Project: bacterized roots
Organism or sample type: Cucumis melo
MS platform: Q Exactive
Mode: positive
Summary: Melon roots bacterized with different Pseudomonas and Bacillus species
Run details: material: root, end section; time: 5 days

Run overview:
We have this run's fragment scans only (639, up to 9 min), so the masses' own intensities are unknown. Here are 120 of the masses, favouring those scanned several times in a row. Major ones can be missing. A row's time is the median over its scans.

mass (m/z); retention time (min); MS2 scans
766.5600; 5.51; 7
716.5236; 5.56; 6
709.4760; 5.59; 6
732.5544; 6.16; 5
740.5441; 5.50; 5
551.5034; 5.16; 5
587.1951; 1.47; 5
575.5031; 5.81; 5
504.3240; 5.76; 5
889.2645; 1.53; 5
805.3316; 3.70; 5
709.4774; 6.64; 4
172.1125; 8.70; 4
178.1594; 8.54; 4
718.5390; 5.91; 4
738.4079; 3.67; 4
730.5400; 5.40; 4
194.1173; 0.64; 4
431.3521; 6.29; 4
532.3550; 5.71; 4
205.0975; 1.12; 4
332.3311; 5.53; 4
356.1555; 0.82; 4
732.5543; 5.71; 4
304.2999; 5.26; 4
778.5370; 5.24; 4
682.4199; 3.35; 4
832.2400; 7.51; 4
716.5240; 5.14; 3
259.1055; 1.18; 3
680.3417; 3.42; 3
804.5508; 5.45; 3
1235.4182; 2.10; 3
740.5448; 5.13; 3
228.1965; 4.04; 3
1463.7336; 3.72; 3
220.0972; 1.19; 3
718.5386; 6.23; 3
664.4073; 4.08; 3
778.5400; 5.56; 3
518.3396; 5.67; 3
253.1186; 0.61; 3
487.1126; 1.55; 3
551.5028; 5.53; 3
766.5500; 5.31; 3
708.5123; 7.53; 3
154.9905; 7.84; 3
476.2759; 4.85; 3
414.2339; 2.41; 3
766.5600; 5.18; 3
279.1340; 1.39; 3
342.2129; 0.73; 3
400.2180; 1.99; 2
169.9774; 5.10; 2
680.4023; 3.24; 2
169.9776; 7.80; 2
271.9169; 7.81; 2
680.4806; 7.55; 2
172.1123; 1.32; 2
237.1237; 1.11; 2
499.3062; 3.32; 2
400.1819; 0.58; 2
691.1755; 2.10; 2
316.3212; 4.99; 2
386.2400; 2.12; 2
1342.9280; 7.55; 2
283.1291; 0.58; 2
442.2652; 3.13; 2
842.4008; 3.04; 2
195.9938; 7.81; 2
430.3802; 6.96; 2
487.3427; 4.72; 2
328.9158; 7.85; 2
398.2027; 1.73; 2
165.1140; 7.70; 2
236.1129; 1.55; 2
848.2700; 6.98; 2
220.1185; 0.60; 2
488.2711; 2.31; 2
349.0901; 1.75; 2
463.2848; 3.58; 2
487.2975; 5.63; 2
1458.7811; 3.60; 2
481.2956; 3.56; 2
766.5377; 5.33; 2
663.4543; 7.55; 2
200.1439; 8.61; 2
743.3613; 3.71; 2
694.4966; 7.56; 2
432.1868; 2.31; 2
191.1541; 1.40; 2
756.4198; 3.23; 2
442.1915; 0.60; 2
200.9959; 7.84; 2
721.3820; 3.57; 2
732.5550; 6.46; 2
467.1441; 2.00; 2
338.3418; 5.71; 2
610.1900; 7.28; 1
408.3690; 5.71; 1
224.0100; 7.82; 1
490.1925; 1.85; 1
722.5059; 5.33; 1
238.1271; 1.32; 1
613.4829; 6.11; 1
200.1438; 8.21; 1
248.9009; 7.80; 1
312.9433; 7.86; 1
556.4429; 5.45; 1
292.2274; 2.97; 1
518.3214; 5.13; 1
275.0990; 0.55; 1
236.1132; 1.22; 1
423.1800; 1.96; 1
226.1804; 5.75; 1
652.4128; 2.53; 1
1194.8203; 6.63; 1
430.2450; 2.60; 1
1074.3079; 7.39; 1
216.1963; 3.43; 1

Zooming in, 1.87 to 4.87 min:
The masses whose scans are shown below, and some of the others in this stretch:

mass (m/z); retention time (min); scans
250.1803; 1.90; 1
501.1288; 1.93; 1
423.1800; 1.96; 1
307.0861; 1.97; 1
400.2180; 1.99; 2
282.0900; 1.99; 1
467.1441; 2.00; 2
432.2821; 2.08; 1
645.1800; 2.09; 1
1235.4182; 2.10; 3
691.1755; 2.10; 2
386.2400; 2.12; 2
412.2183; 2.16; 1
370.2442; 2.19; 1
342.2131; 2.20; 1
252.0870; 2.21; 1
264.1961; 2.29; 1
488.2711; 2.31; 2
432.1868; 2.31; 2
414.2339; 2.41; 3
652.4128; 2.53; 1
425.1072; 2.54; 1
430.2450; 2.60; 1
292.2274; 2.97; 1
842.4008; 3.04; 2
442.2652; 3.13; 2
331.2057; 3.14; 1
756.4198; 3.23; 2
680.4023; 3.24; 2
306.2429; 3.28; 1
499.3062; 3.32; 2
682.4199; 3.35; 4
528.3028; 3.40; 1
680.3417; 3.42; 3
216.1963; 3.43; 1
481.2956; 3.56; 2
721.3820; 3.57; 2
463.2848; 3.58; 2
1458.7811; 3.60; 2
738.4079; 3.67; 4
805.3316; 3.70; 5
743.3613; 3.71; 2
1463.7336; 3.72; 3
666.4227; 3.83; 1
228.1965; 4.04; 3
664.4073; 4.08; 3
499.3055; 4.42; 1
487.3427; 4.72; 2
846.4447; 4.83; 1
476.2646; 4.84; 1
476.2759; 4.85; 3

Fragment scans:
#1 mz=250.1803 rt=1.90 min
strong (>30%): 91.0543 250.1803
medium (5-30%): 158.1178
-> Likely formula C15H23NO2 ([M+H]+, ion C15H24NO2+).
Assigned peaks: m/z 250.1803 C15H24NO2+ precursor; m/z 158.1178 C8H16NO2+; m/z 91.0543 C7H7+
Candidates for C15H23NO2 [M+H]+, with the chance of each: 1-phenylmethoxy-3-piperidin-1-ylpropan-2-ol, OC(COCc1ccccc1)CN1CCCCC1 (0.07); O=C(CCCCCCCO)NCc1ccccc1 (in silico) (0.06); 1-(3-phenylmethoxypropoxy)piperidine, c1ccc(COCCCON2CCCCC2)cc1 (0.04); something else (0.83)

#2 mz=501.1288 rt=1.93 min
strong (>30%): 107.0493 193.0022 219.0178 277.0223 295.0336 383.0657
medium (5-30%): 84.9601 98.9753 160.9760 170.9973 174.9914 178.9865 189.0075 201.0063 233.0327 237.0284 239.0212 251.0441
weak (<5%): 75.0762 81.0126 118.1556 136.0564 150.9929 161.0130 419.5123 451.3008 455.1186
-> Reads as metal adduct ion.

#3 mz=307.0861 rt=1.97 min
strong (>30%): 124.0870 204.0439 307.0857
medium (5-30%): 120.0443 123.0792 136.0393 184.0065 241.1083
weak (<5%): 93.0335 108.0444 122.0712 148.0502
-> [M+H]+ of C13H14N4O3S, probably Cc1cc(C)nc(NS(=O)(=O)c2ccc(NC=O)cc2)n1.
Assigned peaks: m/z 307.0857 C13H15N4O3S+ precursor; m/z 241.1083 C13H13N4O+; m/z 204.0439 C6H10N3O3S+; m/z 184.0065 C7H6NO3S+; m/z 148.0502 C7H6N3O+; m/z 136.0393 C7H6NO2+; m/z 124.0870 C6H10N3+; m/z 123.0792 C6H9N3+•; m/z 122.0712 C6H8N3+; m/z 120.0443 C7H6NO+; m/z 108.0444 C6H6NO+; m/z 93.0335 C6H5O+
Candidates for C13H14N4O3S [M+H]+, with the chance of each: Cc1cc(C)nc(NS(=O)(=O)c2ccc(NC=O)cc2)n1 (0.73); something else (0.27)

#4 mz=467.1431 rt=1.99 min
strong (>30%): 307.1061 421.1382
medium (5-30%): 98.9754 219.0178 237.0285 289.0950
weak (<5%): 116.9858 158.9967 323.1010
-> Reads as metal adduct ion.

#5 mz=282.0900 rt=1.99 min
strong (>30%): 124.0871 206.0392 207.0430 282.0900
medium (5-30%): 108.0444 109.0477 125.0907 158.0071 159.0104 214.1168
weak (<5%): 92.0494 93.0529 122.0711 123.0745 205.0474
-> By mass alone: 124.0871 C6H10N3+, 108.0444 C6H6NO+.

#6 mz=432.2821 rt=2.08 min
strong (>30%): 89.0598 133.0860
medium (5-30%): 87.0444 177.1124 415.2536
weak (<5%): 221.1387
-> [M+NH4]+ of C18H38O10, probably Nonaethylene glycol, OCCOCCOCCOCCOCCOCCOCCOCCOCCO.
Assigned peaks: m/z 415.2536 C18H39O10+; m/z 177.1124 C8H17O4+; m/z 133.0860 C6H13O3+; m/z 89.0598 C4H9O2+; m/z 87.0444 C4H7O2+
Candidates for C18H38O10 [M+NH4]+, with the chance of each: Nonaethylene glycol, OCCOCCOCCOCCOCCOCCOCCOCCOCCO (0.88); something else (0.12)

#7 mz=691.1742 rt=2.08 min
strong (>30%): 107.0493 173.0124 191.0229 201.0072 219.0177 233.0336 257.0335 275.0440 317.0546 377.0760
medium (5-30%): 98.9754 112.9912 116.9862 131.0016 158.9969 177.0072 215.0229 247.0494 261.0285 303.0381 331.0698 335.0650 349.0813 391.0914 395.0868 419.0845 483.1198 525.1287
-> Formula candidates: C23H42NaO18P2+ 0.21. By mass alone: 107.0493 C7H7O+.

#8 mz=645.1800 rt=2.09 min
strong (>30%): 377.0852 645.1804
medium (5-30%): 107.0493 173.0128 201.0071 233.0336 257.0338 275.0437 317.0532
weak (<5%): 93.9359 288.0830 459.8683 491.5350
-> Ion formula probably C29H34NaO15+.
Assigned peaks: m/z 645.1804 C29H34NaO15+ precursor; m/z 377.0852 C16H18NaO9+; m/z 107.0493 C7H7O+

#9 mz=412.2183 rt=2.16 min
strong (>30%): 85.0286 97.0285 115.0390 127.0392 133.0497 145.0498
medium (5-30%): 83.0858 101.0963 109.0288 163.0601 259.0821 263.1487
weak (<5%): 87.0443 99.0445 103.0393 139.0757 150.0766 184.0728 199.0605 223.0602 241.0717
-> Likely 3-Hexenylvicianoside, CCC=CCCOC1OC(COC2OCC(O)C(O)C2O)C(O)C(O)C1O or a close isomer (C17H30O10, [M+NH4]+). Class: Fatty Acyls.
Assigned peaks: m/z 263.1487 C12H23O6+; m/z 223.0602 C11H11O5+; m/z 163.0601 C6H11O5+; m/z 150.0766 C5H12NO4+; m/z 145.0498 C6H9O4+; m/z 133.0497 C5H9O4+; m/z 127.0392 C6H7O3+; m/z 115.0390 C5H7O3+; m/z 109.0288 C6H5O2+; m/z 101.0963 C6H13O+; m/z 97.0285 C5H5O2+; m/z 85.0286 C4H5O2+; m/z 83.0858 C6H11+
Candidates for C17H30O10 [M+NH4]+, with the chance of each: 3-Hexenylvicianoside, CCC=CCCOC1OC(COC2OCC(O)C(O)C2O)C(O)C(O)C1O (0.40); CCC=CCCOC1OC(COC2OC(CO)C(O)C2O)C(O)C(O)C1O (0.09); CCC=CCCOC1OC(COC2OCC(O)(CO)C2O)C(O)C(O)C1O (0.04); something else (0.47)

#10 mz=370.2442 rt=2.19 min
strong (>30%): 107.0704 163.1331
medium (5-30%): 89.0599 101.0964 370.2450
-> Formula candidates: C16H36NO8+ 0.83. The first would be C16H32O8 as [M+NH4]+. Assuming C16H36NO8+: peaks explained: 163.1331 C8H19O3+, 107.0704 C4H11O3+, 101.0964 C6H13O+, 89.0599 C4H9O2+.

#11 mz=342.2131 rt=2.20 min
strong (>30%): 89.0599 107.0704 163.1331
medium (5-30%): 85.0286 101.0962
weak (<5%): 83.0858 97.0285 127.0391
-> Likely CCCCOCCOCCOC1OC(CO)C(O)C(O)C1O or a close isomer (C14H28O8, [M+NH4]+). Class: Organooxygen compounds.
Assigned peaks: m/z 163.1331 C8H19O3+; m/z 107.0704 C4H11O3+; m/z 101.0962 C6H13O+; m/z 89.0599 C4H9O2+; m/z 85.0286 C4H5O2+; m/z 83.0858 C6H11+

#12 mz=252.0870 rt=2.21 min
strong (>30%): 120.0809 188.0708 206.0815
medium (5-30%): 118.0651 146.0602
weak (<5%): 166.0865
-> [M+H]+ of C12H13NO5, probably n-carboxyacetyl-d-phenylalanine, O=C(O)CC(=O)NC(Cc1ccccc1)C(=O)O. Class: Carboxylic acids and derivatives.
Assigned peaks: m/z 206.0815 C11H12NO3+; m/z 188.0708 C11H10NO2+; m/z 146.0602 C9H8NO+; m/z 120.0809 C8H10N+ phenylalanine immonium; m/z 118.0651 C8H8N+
Candidates for C12H13NO5 [M+H]+, with the chance of each: n-carboxyacetyl-d-phenylalanine, O=C(O)CC(=O)NC(Cc1ccccc1)C(=O)O (0.75); something else (0.25)

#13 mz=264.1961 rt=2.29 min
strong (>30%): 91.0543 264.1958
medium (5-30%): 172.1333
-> Likely formula C16H26NO2 ([M]+, ion C16H26NO2+).
Assigned peaks: m/z 264.1958 C16H26NO2+ precursor; m/z 172.1333 C9H18NO2+; m/z 91.0543 C7H7+
Candidates, with the chance of each: COC(=O)CCCCC[N+](C)(C)Cc1ccccc1 as [M]+ (in silico) (0.21); methyl 6-[benzyl(ethyl)amino]hexanoate, CCN(CCCCCC(=O)OC)Cc1ccccc1 as [M+H]+ (0.09); something else (0.70)

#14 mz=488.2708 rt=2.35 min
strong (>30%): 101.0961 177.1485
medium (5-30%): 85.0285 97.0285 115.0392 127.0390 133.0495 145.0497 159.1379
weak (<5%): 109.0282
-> Ion formula probably C20H42NO12+.
Assigned peaks: m/z 177.1485 C9H21O3+; m/z 159.1379 C9H19O2+; m/z 145.0497 C6H9O4+; m/z 133.0495 C5H9O4+; m/z 127.0390 C6H7O3+; m/z 115.0392 C5H7O3+; m/z 109.0282 C6H5O2+; m/z 101.0961 C6H13O+; m/z 97.0285 C5H5O2+; m/z 85.0285 C4H5O2+

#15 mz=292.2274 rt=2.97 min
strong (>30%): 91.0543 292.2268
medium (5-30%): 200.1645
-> Likely formula C18H29NO2 ([M+H]+, ion C18H30NO2+).
Assigned peaks: m/z 292.2268 C18H30NO2+ precursor; m/z 200.1645 C11H22NO2+; m/z 91.0543 C7H7+

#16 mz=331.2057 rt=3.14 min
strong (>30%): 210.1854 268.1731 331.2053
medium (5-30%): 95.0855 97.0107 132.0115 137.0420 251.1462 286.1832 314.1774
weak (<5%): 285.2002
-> The ion is C16H31N2O3S+. Class: Carboxylic acids and derivatives.
Assigned peaks: m/z 331.2053 C16H31N2O3S+ precursor; m/z 314.1774 C16H28NO3S+; m/z 286.1832 C15H28NO2S+; m/z 285.2002 C15H29N2OS+; m/z 268.1731 C15H26NOS+; m/z 251.1462 C15H23OS+; m/z 210.1854 C13H24NO+; m/z 137.0420 C8H9S+; m/z 132.0115 C4H6NO2S+; m/z 97.0107 C5H5S+; m/z 95.0855 C7H11+

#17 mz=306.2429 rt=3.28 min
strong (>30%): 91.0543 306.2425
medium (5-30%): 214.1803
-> The ion is C19H32NO2+.
Assigned peaks: m/z 306.2425 C19H32NO2+ precursor; m/z 214.1803 C12H24NO2+; m/z 91.0543 C7H7+

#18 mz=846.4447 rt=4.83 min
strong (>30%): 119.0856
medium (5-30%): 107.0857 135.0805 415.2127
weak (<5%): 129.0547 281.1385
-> By mass alone: 135.0805 C9H11O+, 119.0856 C9H11+, 107.0857 C8H11+.

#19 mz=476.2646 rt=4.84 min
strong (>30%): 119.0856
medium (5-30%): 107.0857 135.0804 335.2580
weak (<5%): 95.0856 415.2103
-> Formula candidates: C26H38NO7+ 0.83. Assuming C26H38NO7+: assigned product ions: 335.2580 C21H35O3+, 135.0804 C9H11O+, 119.0856 C9H11+, 107.0857 C8H11+.

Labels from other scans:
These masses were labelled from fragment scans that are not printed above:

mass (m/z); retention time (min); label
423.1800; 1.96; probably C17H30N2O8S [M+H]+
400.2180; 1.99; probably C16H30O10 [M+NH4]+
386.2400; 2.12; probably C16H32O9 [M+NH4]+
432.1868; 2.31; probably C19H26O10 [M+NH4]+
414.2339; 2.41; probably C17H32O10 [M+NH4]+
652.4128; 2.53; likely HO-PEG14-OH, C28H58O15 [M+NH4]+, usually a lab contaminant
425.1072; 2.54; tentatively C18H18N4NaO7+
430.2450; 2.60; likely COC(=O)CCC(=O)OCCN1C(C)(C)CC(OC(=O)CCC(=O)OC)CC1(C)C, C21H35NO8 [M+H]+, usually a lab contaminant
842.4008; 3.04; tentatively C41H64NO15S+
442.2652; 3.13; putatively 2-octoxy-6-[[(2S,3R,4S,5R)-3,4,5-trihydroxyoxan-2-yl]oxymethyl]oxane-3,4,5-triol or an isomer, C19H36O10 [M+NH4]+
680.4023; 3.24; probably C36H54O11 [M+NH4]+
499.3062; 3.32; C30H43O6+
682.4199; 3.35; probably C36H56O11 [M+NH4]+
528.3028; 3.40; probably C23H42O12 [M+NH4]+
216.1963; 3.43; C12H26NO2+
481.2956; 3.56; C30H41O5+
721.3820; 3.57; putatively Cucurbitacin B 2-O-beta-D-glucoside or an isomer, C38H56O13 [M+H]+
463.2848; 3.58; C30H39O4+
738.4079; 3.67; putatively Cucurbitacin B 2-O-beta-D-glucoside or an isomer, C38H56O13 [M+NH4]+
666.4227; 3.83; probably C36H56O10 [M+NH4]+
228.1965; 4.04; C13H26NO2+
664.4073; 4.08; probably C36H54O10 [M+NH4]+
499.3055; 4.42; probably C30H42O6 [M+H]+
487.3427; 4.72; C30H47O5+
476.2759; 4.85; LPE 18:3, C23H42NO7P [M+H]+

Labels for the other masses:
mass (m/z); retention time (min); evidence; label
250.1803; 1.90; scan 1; probably C15H23NO2 [M+H]+
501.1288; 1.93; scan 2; probably a metal adduct ion
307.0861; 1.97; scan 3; likely Cc1cc(C)nc(NS(=O)(=O)c2ccc(NC=O)cc2)n1, C13H14N4O3S [M+H]+
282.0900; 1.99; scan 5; no label
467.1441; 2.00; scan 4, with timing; probably [M+2Na-H]+ of the molecule that gives 423.1800 (C17H30N2O8S)
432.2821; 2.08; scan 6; likely Nonaethylene glycol, C18H38O10 [M+NH4]+, usually a lab contaminant
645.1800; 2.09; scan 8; tentatively C29H34NaO15+
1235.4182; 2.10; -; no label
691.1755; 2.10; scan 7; no label
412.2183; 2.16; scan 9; likely 3-Hexenylvicianoside or an isomer, C17H30O10 [M+NH4]+
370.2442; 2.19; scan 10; no label
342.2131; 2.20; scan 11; likely CCCCOCCOCCOC1OC(CO)C(O)C(O)C1O or an isomer, C14H28O8 [M+NH4]+, usually a lab contaminant
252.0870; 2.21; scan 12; likely n-carboxyacetyl-d-phenylalanine, C12H13NO5 [M+H]+
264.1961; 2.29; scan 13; probably C16H26NO2 [M]+
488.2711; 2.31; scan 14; tentatively C20H42NO12+
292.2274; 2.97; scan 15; probably C18H29NO2 [M+H]+
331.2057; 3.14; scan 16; C16H31N2O3S+
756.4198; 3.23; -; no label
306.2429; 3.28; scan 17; C19H32NO2+
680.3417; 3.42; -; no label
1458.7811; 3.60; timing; probably [2M+NH4]+ of the molecule that gives 721.3820 (putatively Cucurbitacin B 2-O-beta-D-glucoside or an isomer)
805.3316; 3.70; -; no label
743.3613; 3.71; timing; probably [M+Na]+ of the molecule that gives 738.4079 (putatively Cucurbitacin B 2-O-beta-D-glucoside or an isomer)
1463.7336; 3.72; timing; probably [2M+Na]+ of the molecule that gives 738.4079 (putatively Cucurbitacin B 2-O-beta-D-glucoside or an isomer)
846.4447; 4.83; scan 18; no label
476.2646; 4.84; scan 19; no label

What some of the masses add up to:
- At 1.96 min, 2 masses probably come from one molecule, C17H30N2O8S: 423.1800 [M+H]+ and 467.1441 [M+2Na-H]+.
- At 3.57 min, 2 masses probably come from one molecule, putatively Cucurbitacin B 2-O-beta-D-glucoside or an isomer (C38H56O13): 721.3820 [M+H]+ and 1458.7811 [2M+NH4]+.
- At 3.67 min, 3 masses probably come from one molecule, putatively Cucurbitacin B 2-O-beta-D-glucoside or an isomer (C38H56O13): 738.4079 [M+NH4]+, 743.3613 [M+Na]+ and 1463.7336 [2M+Na]+.